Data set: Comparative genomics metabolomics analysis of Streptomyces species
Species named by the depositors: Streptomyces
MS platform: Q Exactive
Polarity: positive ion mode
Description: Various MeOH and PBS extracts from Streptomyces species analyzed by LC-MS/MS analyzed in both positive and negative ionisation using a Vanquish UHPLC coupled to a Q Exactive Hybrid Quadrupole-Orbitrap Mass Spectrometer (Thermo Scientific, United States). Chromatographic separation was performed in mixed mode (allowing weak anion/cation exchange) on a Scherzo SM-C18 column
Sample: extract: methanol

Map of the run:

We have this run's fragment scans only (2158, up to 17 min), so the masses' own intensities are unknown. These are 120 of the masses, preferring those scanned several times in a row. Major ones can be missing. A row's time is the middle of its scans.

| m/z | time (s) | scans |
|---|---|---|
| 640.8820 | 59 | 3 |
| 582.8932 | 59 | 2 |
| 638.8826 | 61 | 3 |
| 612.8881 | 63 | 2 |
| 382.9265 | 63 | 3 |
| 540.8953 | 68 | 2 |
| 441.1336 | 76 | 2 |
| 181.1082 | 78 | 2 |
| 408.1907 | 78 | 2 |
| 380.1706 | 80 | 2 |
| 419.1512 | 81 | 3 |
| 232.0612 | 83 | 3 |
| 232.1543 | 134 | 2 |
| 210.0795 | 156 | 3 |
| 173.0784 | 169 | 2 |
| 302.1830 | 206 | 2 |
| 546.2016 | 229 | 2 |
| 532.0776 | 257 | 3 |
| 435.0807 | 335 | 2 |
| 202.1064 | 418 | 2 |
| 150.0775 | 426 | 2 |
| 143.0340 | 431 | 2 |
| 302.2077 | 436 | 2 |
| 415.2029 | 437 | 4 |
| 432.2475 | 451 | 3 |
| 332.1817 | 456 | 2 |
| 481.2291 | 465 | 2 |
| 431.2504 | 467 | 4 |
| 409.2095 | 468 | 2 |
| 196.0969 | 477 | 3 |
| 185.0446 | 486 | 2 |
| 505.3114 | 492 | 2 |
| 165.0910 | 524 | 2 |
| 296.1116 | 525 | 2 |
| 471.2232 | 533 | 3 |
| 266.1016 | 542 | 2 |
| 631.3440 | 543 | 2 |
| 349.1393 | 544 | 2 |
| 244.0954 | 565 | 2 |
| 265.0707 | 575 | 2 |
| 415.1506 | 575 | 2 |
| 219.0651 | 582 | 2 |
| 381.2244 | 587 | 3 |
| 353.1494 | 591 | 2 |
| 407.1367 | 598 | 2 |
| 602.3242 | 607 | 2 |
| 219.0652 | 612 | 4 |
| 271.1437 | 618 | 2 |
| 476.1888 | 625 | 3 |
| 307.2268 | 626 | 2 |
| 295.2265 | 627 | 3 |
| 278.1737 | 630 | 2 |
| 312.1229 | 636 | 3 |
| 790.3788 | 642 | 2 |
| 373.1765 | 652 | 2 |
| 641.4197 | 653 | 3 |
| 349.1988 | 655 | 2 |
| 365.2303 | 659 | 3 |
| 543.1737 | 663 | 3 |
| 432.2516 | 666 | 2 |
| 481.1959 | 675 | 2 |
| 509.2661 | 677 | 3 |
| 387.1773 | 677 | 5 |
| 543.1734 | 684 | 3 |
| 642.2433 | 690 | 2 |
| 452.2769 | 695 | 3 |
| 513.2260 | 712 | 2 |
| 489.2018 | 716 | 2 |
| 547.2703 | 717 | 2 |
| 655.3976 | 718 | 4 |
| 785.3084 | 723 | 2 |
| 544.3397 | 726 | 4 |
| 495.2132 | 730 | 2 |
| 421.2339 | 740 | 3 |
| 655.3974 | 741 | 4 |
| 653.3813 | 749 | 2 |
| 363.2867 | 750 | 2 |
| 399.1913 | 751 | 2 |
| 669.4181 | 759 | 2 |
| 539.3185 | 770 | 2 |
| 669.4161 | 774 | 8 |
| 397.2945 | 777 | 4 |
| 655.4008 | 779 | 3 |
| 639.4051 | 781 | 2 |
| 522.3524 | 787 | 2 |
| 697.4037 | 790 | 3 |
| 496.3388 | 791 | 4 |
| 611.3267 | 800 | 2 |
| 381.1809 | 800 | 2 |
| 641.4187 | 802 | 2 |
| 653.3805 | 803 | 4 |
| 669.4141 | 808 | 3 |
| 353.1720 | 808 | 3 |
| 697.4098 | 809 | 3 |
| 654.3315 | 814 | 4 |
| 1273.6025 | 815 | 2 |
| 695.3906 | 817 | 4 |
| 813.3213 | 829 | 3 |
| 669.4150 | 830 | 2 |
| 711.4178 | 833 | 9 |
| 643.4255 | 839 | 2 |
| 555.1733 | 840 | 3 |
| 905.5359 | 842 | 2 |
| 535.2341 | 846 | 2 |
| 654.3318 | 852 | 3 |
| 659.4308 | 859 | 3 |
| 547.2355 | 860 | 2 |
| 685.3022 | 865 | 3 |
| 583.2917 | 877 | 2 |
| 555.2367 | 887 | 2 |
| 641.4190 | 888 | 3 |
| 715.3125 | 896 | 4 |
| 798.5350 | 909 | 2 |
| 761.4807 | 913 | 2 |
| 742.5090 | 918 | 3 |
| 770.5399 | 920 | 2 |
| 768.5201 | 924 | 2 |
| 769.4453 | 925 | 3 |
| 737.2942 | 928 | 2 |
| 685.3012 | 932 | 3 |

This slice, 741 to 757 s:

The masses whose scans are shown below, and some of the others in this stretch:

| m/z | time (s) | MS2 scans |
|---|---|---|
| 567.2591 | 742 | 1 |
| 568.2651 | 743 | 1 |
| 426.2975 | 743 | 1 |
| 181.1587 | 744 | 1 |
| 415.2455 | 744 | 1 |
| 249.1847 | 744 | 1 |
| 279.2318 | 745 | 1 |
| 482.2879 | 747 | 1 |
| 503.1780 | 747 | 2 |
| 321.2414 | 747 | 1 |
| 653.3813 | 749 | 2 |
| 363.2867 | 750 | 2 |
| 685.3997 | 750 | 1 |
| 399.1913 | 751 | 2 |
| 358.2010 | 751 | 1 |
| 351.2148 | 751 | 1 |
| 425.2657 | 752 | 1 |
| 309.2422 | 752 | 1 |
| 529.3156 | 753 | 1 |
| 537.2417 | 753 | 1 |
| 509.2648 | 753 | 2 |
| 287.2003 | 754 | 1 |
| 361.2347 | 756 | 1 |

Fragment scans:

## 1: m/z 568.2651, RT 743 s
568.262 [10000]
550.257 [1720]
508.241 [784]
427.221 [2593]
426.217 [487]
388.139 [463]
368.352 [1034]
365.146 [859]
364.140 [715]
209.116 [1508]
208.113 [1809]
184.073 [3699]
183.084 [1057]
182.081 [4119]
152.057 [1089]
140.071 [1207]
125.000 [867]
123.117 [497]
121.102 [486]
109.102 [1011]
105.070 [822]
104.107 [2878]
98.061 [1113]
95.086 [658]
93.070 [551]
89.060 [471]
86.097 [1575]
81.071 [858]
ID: Mass differences fit H2O to 550.257. Low-mass fragments fit 140.071 C7H10NO2+, 123.117 C9H15+, 121.102 C9H13+, 109.102 C8H13+, 105.070 C8H9+, 104.107 C5H14NO+, 98.061 C5H8NO+, 93.070 C7H9+, 89.060 C4H9O2+, 86.097 C5H12N+, 81.071 C6H9+.

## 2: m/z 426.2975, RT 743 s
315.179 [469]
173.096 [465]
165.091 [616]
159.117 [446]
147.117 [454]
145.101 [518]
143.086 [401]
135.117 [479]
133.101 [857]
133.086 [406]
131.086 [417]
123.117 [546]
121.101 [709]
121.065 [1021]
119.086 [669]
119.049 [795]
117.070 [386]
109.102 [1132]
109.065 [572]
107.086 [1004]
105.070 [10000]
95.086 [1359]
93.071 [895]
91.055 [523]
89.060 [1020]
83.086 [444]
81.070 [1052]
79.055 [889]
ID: Low-mass fragments fit 145.101 C11H13+, 133.101 C10H13+, 123.117 C9H15+, 121.101 C9H13+, 121.065 C8H9O+, 119.086 C9H11+, 109.102 C8H13+, 109.065 C7H9O+, 107.086 C8H11+, 105.070 C8H9+, 95.086 C7H11+, 93.071 C7H9+, 91.055 C7H7+, 81.070 C6H9+, 79.055 C6H7+. Ranked ion formulas (unconfirmed): C20H45NO6P+, score 0.19.

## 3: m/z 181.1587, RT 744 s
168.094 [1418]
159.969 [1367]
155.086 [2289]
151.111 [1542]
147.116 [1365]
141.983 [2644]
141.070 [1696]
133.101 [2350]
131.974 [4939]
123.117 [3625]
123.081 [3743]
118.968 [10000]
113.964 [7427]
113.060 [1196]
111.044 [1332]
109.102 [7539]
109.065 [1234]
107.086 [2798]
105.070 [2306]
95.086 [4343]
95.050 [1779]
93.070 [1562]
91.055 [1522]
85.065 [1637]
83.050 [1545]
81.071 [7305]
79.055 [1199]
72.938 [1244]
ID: C12H21O+; most likely C12H20O as [M+H]+. No structure assigned. Confidence 0.82.
Assigned peaks:
- 79.055 C6H7+
- 81.071 C6H9+
- 83.050 C5H7O+ loss of C7H14
- 85.065 C5H9O+ loss of C7H12
- 91.055 C7H7+
- 93.070 C7H9+ loss of C5H12O
- 95.050 C6H7O+ loss of C6H14
- 95.086 C7H11+ loss of C5H10O
- 107.086 C8H11+ loss of C4H10O
- 109.065 C7H9O+ loss of C5H12
- 109.102 C8H13+ loss of C4H8O
- 123.081 C8H11O+ loss of C4H10
- 123.117 C9H15+ loss of C3H6O
- 133.101 C10H13+
- 147.116 C11H15+
- 151.111 C10H15O+ loss of C2H6

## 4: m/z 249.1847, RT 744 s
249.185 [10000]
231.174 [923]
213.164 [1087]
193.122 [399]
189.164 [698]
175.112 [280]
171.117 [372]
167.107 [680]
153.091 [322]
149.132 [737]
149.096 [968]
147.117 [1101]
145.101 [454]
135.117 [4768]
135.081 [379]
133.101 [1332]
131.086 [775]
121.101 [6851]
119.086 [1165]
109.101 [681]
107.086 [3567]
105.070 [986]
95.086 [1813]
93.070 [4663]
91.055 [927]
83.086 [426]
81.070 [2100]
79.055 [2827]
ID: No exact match. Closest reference: FA 18:3;O ([M+H-H2O]+ 277.2162), shifted by -28.0313 (-C2H4). Ion formula C16H25O2+.
Assigned peaks:
- 79.055 C6H7+
- 81.070 C6H9+
- 83.086 C6H11+
- 91.055 C7H7+
- 93.070 C7H9+
- 95.086 C7H11+
- 105.070 C8H9+
- 107.086 C8H11+
- 109.101 C8H13+
- 119.086 C9H11+
- 121.101 C9H13+
- 131.086 C10H11+
- 133.101 C10H13+
- 135.081 C9H11O+
- 135.117 C10H15+
- 145.101 C11H13+
- 147.117 C11H15+
- 149.096 C10H13O+
- 149.132 C11H17+
- 153.091 C9H13O2+ loss of C7H12
- 167.107 C10H15O2+ loss of C6H10
- 171.117 C13H15+
- 175.112 C12H15O+ loss of C4H10O
- 189.164 C14H21+ loss of C2H4O2
- 193.122 C12H17O2+ loss of C4H8
- 213.164 C16H21+ loss of 2 H2O
- 231.174 C16H23O+ loss of H2O
- 249.185 C16H25O2+ (precursor)

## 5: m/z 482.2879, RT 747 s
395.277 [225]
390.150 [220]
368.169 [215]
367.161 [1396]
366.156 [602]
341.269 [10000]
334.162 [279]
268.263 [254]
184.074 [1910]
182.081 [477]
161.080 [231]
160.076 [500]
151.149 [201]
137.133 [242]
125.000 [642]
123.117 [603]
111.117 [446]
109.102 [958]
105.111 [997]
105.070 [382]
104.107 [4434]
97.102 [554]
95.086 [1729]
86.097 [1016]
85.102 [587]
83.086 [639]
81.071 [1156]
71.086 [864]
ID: The ion is C22H45NO8P+. Confidence 0.92. Likely class: Glycerophospholipids. This scan alone may not settle the call.
Assigned peaks:
- 71.086 C5H11+
- 81.071 C6H9+
- 83.086 C6H11+
- 85.102 C6H13+
- 86.097 C5H12N+
- 95.086 C7H11+
- 97.102 C7H13+
- 104.107 C5H14NO+
- 109.102 C8H13+
- 111.117 C8H15+
- 123.117 C9H15+
- 125.000 C2H6O4P+
- 160.076 C10H10NO+
- 182.081 C9H12NO3+
- 184.074 C5H15NO4P+
- 341.269 C20H37O4+

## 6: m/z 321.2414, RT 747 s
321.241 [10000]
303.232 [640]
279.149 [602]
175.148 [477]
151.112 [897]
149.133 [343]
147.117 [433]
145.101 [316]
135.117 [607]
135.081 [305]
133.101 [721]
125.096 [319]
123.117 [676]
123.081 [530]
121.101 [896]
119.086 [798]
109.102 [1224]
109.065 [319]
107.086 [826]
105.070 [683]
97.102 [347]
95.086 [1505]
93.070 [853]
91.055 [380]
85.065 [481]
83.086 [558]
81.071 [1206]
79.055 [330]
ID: Level 3: C20H32O3 | [M+H]+ | 6-Oxocativic acid or isomer | CC1=CC(=O)C2C(C)(C)CCCC2(C)C1CCC(C)CC(=O)O Could also be CC1=C(CCC(C)CC(=O)O)C2(C)CCCC(C)(C)C2C(=O)C1.
Assigned peaks:
- 79.055 C6H7+
- 81.071 C6H9+
- 83.086 C6H11+
- 91.055 C7H7+
- 93.070 C7H9+
- 95.086 C7H11+
- 105.070 C8H9+
- 107.086 C8H11+
- 109.065 C7H9O+
- 109.102 C8H13+
- 119.086 C9H11+
- 121.101 C9H13+
- 123.081 C8H11O+
- 123.117 C9H15+
- 133.101 C10H13+
- 135.081 C9H11O+
- 135.117 C10H15+
- 145.101 C11H13+
- 147.117 C11H15+
- 149.133 C11H17+
- 151.112 C10H15O+
- 175.148 C13H19+
- 303.232 C20H31O2+ loss of H2O
- 321.241 C20H33O3+ (precursor)

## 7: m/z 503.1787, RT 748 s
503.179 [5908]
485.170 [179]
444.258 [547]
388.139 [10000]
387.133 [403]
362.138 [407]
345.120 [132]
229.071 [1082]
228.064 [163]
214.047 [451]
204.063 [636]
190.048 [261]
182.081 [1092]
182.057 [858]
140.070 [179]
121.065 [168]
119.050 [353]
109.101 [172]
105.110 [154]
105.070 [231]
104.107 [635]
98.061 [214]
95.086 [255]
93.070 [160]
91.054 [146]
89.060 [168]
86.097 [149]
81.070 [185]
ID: Ion formula probably C26H28N2NaO7+. This ion alone may not settle the call. Confidence 0.64.
Assigned peaks:
- 104.107 C5H14NO+
- 182.057 C10H9NNaO+
- 182.081 C9H12NO3+
- 204.063 C9H11NNaO3+
- 214.047 C10H9NNaO3+
- 229.071 C10H13O6+
- 362.138 C20H21NNaO4+
- 387.133 C21H20N2NaO4+
- 388.139 C20H22NO7+
- 503.179 C26H28N2NaO7+ (precursor)

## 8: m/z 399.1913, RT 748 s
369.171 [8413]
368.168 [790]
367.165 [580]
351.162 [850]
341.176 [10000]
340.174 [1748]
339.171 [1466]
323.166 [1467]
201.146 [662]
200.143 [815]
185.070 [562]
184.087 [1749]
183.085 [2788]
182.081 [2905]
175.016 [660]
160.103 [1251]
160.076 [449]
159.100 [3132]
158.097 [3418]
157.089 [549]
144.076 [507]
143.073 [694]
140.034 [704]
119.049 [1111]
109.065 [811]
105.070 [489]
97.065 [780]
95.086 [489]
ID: Mass differences fit C2H4O2 to 339.171. Ranked ion formulas (unconfirmed): C22H27N2O5+, score 0.73. Top candidate: [M+H]+ of C22H26N2O5. If C22H27N2O5+: assigned product ions: 367.165 C21H23N2O4+, 341.176 C21H25O4+, 339.171 C20H23N2O3+, 182.081 C9H12NO3+, 160.076 C10H10NO+, 158.097 C11H12N+, 140.034 C6H6NO3+, 119.049 C8H7O+, 109.065 C7H9O+, 105.070 C8H9+, 97.065 C6H9O+, 95.086 C7H11+.

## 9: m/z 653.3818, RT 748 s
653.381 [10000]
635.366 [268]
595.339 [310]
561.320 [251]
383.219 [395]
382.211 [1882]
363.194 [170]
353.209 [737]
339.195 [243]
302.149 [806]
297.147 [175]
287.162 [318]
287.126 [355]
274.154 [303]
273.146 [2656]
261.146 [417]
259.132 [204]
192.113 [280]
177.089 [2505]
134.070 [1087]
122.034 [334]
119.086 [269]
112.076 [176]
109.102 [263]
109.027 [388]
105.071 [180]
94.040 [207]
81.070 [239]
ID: C40H54NaO6+; most likely C40H54O6 as [M+Na]+. No structure assigned. Confidence 0.94. Likely class: Prenol lipids.
Assigned peaks:
- 81.070 C6H9+
- 105.071 C8H9+
- 109.027 C4H6NaO2+
- 109.102 C8H13+
- 119.086 C9H11+
- 177.089 C9H14NaO2+
- 259.132 C14H20NaO3+
- 261.146 C14H22NaO3+
- 273.146 C15H22NaO3+
- 274.154 C15H23NaO3+•
- 287.126 C15H20NaO4+
- 287.162 C16H24NaO3+
- 297.147 C17H22NaO3+
- 302.149 C16H23NaO4+•
- 353.209 C21H30NaO3+
- 363.194 C22H28NaO3+
- 383.219 C22H32NaO4+
- 561.320 C33H46NaO6+ loss of C7H8
- 653.381 C40H54NaO6+ (precursor)

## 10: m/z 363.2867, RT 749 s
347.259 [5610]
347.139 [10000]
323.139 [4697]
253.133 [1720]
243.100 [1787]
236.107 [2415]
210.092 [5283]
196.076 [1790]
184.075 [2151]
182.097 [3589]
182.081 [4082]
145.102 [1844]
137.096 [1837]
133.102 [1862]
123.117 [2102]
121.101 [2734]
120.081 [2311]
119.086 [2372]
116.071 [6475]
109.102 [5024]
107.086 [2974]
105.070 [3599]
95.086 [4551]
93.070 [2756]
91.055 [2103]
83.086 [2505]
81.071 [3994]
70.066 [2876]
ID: Low-mass fragments fit 145.102 C11H13+, 137.096 C9H13O+, 133.102 C10H13+, 123.117 C9H15+, 121.101 C9H13+, 120.081 C8H10N+, 119.086 C9H11+, 116.071 C5H10NO2+, 109.102 C8H13+, 107.086 C8H11+, 105.070 C8H9+, 95.086 C7H11+, 93.070 C7H9+, 91.055 C7H7+, 83.086 C6H11+, 81.071 C6H9+.

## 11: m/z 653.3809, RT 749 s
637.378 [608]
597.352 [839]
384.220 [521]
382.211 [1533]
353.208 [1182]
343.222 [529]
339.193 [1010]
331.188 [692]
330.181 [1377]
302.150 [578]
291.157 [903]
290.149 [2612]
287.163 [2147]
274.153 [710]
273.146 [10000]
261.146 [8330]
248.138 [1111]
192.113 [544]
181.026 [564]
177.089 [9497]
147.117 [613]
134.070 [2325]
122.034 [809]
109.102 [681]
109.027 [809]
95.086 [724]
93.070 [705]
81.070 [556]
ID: C40H54NaO6+; most likely C40H54O6 as [M+Na]+. No structure assigned. Confidence 0.93.
Assigned peaks:
- 81.070 C6H9+
- 93.070 C7H9+
- 95.086 C7H11+
- 109.027 C4H6NaO2+
- 109.102 C8H13+
- 147.117 C11H15+
- 177.089 C9H14NaO2+
- 181.026 C10H6NaO2+
- 261.146 C14H22NaO3+
- 273.146 C15H22NaO3+
- 287.163 C16H24NaO3+
- 290.149 C15H23NaO4+•
- 291.157 C15H24NaO4+
- 330.181 C18H27NaO4+•
- 331.188 C18H28NaO4+
- 339.193 C20H28NaO3+

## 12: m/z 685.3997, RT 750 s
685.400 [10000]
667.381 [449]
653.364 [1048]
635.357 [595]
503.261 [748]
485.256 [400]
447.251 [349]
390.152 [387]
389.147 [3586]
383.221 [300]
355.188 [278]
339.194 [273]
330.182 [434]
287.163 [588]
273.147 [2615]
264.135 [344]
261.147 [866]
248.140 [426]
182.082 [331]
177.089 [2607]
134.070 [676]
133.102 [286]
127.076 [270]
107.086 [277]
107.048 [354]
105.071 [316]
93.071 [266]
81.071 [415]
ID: Low-mass fragments fit 133.102 C10H13+, 127.076 C7H11O2+, 107.086 C8H11+, 93.071 C7H9+.

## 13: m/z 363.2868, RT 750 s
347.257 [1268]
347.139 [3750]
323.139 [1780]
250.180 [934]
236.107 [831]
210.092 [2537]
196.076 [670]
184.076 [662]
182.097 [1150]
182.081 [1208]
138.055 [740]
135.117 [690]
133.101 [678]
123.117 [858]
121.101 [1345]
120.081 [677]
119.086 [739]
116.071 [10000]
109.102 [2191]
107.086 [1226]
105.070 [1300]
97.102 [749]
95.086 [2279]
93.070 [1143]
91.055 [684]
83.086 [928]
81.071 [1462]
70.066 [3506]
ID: Low-mass fragments fit 138.055 C7H8NO2+, 135.117 C10H15+, 133.101 C10H13+, 123.117 C9H15+, 121.101 C9H13+, 120.081 C8H10N+, 119.086 C9H11+, 116.071 C5H10NO2+, 109.102 C8H13+, 107.086 C8H11+, 105.070 C8H9+, 97.102 C7H13+, 95.086 C7H11+, 93.070 C7H9+, 91.055 C7H7+, 83.086 C6H11+, 81.071 C6H9+.

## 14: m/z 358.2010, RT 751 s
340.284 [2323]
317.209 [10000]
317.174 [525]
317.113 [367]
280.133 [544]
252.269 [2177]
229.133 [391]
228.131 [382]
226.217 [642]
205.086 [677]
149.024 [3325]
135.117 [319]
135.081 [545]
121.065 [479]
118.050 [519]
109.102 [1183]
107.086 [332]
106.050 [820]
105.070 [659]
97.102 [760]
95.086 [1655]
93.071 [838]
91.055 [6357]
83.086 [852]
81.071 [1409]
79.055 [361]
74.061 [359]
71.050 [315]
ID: Ion formula probably C21H28NO4+. Much of the strong signal is not assigned to this ion.

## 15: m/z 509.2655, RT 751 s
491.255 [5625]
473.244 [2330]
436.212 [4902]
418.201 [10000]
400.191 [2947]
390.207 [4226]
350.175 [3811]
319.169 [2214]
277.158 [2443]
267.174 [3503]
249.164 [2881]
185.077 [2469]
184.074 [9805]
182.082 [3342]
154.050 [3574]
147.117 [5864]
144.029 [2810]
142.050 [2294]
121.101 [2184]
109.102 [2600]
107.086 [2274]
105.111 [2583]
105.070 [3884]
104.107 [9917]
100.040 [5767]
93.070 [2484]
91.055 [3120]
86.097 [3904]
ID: Low-mass fragments fit 154.050 C7H8NO3+, 147.117 C11H15+, 144.029 C5H6NO4+, 142.050 C6H8NO3+, 121.101 C9H13+, 109.102 C8H13+, 107.086 C8H11+, 105.070 C8H9+, 104.107 C5H14NO+, 100.040 C4H6NO2+, 93.070 C7H9+, 91.055 C7H7+, 86.097 C5H12N+. Ranked ion formulas (unconfirmed): C29H37N2O6+, score 0.29.

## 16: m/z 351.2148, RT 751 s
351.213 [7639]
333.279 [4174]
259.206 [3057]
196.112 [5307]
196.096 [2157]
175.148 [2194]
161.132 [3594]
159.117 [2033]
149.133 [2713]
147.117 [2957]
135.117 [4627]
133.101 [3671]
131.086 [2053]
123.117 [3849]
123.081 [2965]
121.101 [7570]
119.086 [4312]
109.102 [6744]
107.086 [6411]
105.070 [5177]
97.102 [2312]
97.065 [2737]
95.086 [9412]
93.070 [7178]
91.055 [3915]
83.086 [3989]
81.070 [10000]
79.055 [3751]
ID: Ion formula probably C18H32NaO5+. Confidence 0.72.
Assigned peaks:
- 79.055 C6H7+
- 81.070 C6H9+
- 83.086 C6H11+
- 91.055 C7H7+
- 93.070 C7H9+
- 95.086 C7H11+
- 97.065 C6H9O+
- 97.102 C7H13+
- 105.070 C8H9+
- 107.086 C8H11+
- 109.102 C8H13+
- 119.086 C9H11+
- 121.101 C9H13+
- 123.081 C8H11O+
- 123.117 C9H15+
- 131.086 C10H11+
- 133.101 C10H13+
- 135.117 C10H15+
- 147.117 C11H15+
- 149.133 C11H17+
- 159.117 C12H15+
- 161.132 C12H17+
- 175.148 C13H19+
- 259.206 C18H27O+
- 351.213 C18H32NaO5+ (precursor)

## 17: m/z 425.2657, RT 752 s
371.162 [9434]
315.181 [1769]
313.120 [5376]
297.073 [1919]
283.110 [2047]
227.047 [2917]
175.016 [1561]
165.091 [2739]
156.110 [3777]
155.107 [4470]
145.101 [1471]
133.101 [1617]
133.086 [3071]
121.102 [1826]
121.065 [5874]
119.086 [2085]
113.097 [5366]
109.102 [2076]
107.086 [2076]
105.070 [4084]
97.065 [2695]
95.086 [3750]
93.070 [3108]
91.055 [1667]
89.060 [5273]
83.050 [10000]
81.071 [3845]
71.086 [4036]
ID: Low-mass fragments fit 155.107 C9H15O2+, 145.101 C11H13+, 133.086 C6H13O3+, 121.102 C9H13+, 121.065 C8H9O+, 119.086 C9H11+, 113.097 C7H13O+, 109.102 C8H13+, 107.086 C8H11+, 105.070 C8H9+, 97.065 C6H9O+, 95.086 C7H11+, 93.070 C7H9+, 91.055 C7H7+, 89.060 C4H9O2+, 83.050 C5H7O+, 81.071 C6H9+.

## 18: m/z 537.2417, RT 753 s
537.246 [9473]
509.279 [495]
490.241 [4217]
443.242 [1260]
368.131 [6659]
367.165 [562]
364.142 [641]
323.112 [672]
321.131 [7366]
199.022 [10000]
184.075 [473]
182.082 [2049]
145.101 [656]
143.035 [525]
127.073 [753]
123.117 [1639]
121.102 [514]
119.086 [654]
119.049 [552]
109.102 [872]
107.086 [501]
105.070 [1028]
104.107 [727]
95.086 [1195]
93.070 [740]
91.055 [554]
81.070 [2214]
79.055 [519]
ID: Low-mass fragments fit 145.101 C11H13+, 143.035 C6H7O4+, 123.117 C9H15+, 121.102 C9H13+, 119.086 C9H11+, 109.102 C8H13+, 107.086 C8H11+, 105.070 C8H9+, 104.107 C5H14NO+, 95.086 C7H11+, 93.070 C7H9+, 91.055 C7H7+, 81.070 C6H9+.

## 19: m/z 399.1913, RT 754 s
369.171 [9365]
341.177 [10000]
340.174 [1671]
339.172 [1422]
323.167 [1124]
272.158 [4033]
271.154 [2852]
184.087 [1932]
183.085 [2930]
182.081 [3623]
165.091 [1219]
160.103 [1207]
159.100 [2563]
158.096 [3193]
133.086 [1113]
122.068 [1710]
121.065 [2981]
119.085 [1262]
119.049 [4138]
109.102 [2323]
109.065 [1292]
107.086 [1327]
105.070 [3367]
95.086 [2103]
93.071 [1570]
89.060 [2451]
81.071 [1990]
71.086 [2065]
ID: Ranked ion formulas (unconfirmed): C22H27N2O5+, score 0.64. Top candidate: [M+H]+ of C22H26N2O5. If C22H27N2O5+: fragments: 341.177 C21H25O4+, 182.081 C9H12NO3+, 165.091 C10H13O2+, 158.096 C11H12N+, 121.065 C8H9O+, 119.085 C9H11+, 119.049 C8H7O+, 109.102 C8H13+, 109.065 C7H9O+, 107.086 C8H11+, 105.070 C8H9+, 95.086 C7H11+, 93.071 C7H9+, 81.071 C6H9+, 71.086 C5H11+.

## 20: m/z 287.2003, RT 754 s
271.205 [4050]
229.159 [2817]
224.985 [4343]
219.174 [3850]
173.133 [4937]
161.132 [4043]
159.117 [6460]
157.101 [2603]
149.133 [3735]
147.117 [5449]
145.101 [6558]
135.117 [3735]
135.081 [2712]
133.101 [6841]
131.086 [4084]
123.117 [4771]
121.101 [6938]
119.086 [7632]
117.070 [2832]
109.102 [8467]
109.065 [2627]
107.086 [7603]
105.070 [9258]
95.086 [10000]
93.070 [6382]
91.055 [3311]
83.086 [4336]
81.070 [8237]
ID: The ion is C19H27O2+. Confidence 0.98.
Assigned peaks:
- 81.070 C6H9+
- 83.086 C6H11+
- 91.055 C7H7+
- 93.070 C7H9+
- 95.086 C7H11+
- 105.070 C8H9+
- 107.086 C8H11+
- 109.065 C7H9O+
- 109.102 C8H13+
- 117.070 C9H9+
- 119.086 C9H11+
- 121.101 C9H13+
- 123.117 C9H15+
- 131.086 C10H11+
- 133.101 C10H13+
- 135.081 C9H11O+
- 135.117 C10H15+
- 145.101 C11H13+
- 147.117 C11H15+
- 149.133 C11H17+
- 157.101 C12H13+
- 159.117 C12H15+
- 161.132 C12H17+
- 173.133 C13H17+
- 219.174 C15H23O+ loss of C4H4O
- 229.159 C16H21O+ loss of C3H6O

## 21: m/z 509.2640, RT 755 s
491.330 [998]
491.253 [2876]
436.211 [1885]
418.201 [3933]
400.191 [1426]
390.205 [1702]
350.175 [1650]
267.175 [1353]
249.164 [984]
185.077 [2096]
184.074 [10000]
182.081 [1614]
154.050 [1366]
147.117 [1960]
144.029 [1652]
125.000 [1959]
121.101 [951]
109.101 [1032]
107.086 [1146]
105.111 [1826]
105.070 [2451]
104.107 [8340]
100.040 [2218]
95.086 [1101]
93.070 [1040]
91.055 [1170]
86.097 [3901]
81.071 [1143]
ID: Low-mass fragments fit 154.050 C7H8NO3+, 147.117 C11H15+, 144.029 C5H6NO4+, 121.101 C9H13+, 109.101 C8H13+, 107.086 C8H11+, 105.070 C8H9+, 104.107 C5H14NO+, 100.040 C4H6NO2+, 95.086 C7H11+, 93.070 C7H9+, 91.055 C7H7+, 86.097 C5H12N+, 81.071 C6H9+.

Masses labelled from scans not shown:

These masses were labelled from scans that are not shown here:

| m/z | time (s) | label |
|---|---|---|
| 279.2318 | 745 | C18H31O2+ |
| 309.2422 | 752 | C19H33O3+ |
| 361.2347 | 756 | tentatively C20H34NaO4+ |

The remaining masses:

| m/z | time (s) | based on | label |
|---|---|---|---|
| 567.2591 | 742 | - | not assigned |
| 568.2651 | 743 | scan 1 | not assigned |
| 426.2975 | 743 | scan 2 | not assigned |
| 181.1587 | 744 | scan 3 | probably C12H20O [M+H]+ |
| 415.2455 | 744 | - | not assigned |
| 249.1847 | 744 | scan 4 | C16H25O2+ |
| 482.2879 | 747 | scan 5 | probably C22H45NO8P+ |
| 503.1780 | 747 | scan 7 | tentatively C26H28N2NaO7+ |
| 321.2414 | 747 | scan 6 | tentatively 6-Oxocativic acid or an isomer, C20H32O3 [M+H]+ |
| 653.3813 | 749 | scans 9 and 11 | probably C40H54O6 [M+Na]+ |
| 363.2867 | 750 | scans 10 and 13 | not assigned |
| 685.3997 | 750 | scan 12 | not assigned |
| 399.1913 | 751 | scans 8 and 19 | not assigned |
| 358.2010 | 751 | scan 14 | tentatively C21H28NO4+ (the spectrum may be mixed) |
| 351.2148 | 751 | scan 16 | tentatively C18H32NaO5+ |
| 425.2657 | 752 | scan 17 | not assigned |
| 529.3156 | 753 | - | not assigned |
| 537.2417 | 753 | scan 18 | not assigned |
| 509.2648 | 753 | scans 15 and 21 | not assigned |
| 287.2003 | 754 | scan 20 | C19H27O2+ |